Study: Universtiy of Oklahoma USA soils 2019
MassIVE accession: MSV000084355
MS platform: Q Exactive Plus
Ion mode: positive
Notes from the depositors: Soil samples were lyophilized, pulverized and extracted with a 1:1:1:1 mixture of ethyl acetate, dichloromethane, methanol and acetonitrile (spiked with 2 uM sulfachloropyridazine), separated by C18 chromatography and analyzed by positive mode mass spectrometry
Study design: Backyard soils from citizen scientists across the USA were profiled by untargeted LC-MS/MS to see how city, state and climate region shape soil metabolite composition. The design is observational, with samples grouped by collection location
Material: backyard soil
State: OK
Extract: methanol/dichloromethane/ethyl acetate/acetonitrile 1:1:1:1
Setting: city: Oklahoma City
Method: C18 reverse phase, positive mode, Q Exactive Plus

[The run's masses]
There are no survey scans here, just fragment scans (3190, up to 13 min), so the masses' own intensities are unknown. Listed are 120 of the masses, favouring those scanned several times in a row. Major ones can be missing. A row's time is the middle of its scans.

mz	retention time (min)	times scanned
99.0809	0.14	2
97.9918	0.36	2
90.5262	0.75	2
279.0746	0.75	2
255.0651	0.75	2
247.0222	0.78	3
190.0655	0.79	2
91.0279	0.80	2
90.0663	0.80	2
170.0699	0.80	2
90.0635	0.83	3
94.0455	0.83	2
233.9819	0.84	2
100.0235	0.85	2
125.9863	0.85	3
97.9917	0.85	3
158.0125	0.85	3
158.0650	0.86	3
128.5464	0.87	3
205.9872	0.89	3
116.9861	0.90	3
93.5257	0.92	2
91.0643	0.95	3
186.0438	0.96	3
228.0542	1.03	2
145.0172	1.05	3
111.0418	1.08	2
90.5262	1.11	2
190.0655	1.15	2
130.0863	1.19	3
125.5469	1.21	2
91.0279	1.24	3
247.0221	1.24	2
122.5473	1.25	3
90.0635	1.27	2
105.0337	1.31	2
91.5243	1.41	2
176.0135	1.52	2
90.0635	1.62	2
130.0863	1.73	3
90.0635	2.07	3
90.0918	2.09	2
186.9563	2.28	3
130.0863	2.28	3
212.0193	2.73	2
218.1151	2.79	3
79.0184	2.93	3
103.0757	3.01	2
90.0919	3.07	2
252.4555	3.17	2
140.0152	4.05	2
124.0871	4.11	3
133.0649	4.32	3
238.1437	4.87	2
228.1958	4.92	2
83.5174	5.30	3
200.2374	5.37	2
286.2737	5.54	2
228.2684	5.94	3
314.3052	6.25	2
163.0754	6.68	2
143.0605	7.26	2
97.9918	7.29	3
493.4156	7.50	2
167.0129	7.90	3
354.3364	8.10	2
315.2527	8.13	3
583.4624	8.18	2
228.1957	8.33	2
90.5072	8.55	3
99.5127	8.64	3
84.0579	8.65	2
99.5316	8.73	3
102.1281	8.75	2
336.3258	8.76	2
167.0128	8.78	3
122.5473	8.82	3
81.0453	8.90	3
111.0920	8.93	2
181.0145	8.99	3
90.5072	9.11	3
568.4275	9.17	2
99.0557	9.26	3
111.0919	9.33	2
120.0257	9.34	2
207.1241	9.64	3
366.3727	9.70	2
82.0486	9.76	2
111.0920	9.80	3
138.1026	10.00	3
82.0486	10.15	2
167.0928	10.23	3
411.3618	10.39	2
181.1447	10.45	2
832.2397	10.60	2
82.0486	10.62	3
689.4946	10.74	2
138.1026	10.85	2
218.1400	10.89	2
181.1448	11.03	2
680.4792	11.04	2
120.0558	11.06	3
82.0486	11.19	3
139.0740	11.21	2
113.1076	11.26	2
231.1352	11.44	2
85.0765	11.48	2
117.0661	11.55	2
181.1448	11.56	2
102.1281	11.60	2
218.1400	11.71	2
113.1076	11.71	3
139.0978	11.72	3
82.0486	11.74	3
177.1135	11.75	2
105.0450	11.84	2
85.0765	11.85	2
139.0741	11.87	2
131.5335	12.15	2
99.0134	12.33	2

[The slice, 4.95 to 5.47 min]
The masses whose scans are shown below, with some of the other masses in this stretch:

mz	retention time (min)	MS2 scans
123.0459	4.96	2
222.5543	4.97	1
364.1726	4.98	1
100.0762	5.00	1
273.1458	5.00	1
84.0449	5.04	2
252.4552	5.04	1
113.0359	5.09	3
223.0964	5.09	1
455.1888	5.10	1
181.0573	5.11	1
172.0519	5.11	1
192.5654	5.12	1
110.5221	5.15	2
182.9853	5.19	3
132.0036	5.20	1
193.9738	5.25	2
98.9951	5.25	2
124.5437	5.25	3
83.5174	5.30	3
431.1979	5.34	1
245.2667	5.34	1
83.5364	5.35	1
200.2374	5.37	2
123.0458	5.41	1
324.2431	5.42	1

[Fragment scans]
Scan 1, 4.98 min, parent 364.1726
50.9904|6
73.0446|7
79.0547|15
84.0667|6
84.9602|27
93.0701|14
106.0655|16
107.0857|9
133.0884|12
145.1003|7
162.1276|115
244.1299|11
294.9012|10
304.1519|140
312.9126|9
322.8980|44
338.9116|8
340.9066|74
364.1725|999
Ion formula probably C17H27NNaO6+. Estimated probability 0.68.
Annotated peaks:
  364.1725: C17H27NNaO6+ (precursor)
  304.1519: C15H23NNaO4+
  162.1276: C11H16N+
  107.0857: C8H11+
  106.0655: C7H8N+
  93.0701: C7H9+
  79.0547: C6H7+

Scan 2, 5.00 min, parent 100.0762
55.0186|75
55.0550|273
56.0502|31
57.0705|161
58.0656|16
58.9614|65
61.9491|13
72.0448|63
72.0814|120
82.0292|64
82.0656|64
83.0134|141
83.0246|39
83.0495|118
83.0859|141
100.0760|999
C5H10NO+; most likely C5H9NO as [M+H]+. No structure assigned. Estimated probability 0.72.
Annotated peaks:
  100.0760: C5H10NO+ (precursor)
  83.0495: C5H7O+
  82.0656: C5H8N+
  72.0814: C4H10N+
  72.0448: C3H6NO+
  58.0656: C3H8N+
  57.0705: C4H9+
  56.0502: C3H6N+
  55.0550: C4H7+
  55.0186: C3H3O+

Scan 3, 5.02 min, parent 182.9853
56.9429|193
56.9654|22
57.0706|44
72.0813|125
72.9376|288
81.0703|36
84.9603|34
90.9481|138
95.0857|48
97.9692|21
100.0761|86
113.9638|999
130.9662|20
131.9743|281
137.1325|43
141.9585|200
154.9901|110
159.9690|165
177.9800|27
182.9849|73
Reads as inorganic or metal-containing ion. Estimated probability 0.80.

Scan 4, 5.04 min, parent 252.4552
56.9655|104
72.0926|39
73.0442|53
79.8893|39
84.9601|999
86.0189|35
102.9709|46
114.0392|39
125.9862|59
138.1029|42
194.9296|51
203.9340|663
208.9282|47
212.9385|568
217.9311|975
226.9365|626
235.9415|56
Reads as inorganic or metal-containing ion. Estimated probability 0.80.

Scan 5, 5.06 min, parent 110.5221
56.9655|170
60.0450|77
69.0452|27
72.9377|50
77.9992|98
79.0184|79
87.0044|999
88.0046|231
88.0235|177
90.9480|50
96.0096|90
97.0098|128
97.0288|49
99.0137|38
Unassigned.

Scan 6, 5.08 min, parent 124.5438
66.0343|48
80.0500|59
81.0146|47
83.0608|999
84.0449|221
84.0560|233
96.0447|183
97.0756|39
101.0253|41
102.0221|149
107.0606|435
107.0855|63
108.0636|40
Unknown.

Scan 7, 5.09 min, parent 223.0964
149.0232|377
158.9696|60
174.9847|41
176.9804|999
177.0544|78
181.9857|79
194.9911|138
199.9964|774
Ion formula C12H15O4+; adduct and structure open. A better scan would help confirm this. Much of the strong signal is not assigned to this ion.

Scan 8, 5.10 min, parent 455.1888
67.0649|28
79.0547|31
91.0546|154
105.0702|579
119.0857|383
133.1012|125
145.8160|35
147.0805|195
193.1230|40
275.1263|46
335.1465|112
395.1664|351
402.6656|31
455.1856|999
By mass alone: 133.1012 C10H13+, 119.0857 C9H11+, 105.0702 C8H9+, 91.0546 C7H7+, 79.0547 C6H7+. Formula candidates: C26H31O5S+ 0.32; C17H31N2O12+ 0.10.

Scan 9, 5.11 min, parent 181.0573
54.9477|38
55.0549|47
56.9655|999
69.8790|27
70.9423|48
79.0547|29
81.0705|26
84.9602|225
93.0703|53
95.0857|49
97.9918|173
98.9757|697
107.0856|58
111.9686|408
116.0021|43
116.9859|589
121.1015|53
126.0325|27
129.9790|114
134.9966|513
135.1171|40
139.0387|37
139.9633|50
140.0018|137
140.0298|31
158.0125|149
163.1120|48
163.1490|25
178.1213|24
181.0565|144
By mass alone: 107.0856 C8H11+.

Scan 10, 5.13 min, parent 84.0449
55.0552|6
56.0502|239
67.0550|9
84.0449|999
C4H6NO+; most likely C4H5NO as [M+H]+. No structure assigned. Estimated probability 0.80.
Annotated peaks:
  84.0449: C4H6NO+ (precursor)
  56.0502: C3H6N+

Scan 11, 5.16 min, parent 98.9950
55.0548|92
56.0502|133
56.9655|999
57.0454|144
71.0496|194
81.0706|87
Reads as inorganic or metal-containing ion. A better scan would help confirm this. Estimated probability 0.78.

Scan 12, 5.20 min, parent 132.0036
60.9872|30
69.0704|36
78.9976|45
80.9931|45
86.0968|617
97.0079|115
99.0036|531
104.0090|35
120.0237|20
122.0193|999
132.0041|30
Probably not a sample metabolite as such: magnesium adduct ion, MgC4H5O2Na+. Estimated probability 0.94.

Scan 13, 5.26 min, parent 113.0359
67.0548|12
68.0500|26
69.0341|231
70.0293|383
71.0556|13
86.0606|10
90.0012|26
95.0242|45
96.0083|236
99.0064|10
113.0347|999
[M+H]+ of C4H4N2O2; best candidate, uncertain: Uracil, O=c1cc[nH]c(=O)[nH]1. Estimated probability 0.52.
Annotated peaks:
  113.0347: C4H5N2O2+ (precursor)
  96.0083: C4H2NO2+
  95.0242: C4H3N2O+
  70.0293: C3H4NO+
Ranked candidates for C4H4N2O2 [M+H]+:
  0.52 Uracil, O=c1cc[nH]c(=O)[nH]1
  0.48 none of these

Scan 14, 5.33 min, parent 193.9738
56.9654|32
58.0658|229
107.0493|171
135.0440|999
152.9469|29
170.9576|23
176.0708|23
No annotation.

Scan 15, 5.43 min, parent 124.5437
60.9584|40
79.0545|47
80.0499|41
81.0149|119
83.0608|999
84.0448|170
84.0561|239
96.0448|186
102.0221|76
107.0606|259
No annotation.

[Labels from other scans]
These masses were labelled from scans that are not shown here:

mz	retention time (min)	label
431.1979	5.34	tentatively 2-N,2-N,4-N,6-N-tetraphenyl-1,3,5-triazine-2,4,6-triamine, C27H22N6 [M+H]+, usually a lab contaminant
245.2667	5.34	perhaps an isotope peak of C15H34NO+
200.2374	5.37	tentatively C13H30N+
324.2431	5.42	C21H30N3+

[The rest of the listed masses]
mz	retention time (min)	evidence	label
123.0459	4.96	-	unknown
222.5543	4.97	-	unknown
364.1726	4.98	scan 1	tentatively C17H27NNaO6+
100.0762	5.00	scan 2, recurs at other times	probably C5H9NO [M+H]+ (perhaps background, or a peak's tail)
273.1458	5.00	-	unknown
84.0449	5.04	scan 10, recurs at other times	probably C4H5NO [M+H]+ (perhaps background, or a peak's tail)
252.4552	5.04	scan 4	probably an inorganic or metal-containing ion
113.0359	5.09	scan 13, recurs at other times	tentatively Uracil, C4H4N2O2 [M+H]+ (perhaps background, or a peak's tail)
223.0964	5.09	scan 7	probably C12H15O4+ (the spectrum may be mixed)
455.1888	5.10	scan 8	unknown
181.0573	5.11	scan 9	unknown
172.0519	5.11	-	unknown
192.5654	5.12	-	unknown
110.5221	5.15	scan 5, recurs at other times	unknown (perhaps background, or a peak's tail)
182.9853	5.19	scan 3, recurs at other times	probably an inorganic or metal-containing ion (perhaps background, or a peak's tail)
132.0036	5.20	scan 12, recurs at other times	probably a magnesium adduct ion (perhaps background, or a peak's tail)
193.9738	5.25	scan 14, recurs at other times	unknown (perhaps background, or a peak's tail)
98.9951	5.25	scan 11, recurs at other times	probably an inorganic or metal-containing ion (perhaps background, or a peak's tail)
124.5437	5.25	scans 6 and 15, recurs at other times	unknown (perhaps background, or a peak's tail)
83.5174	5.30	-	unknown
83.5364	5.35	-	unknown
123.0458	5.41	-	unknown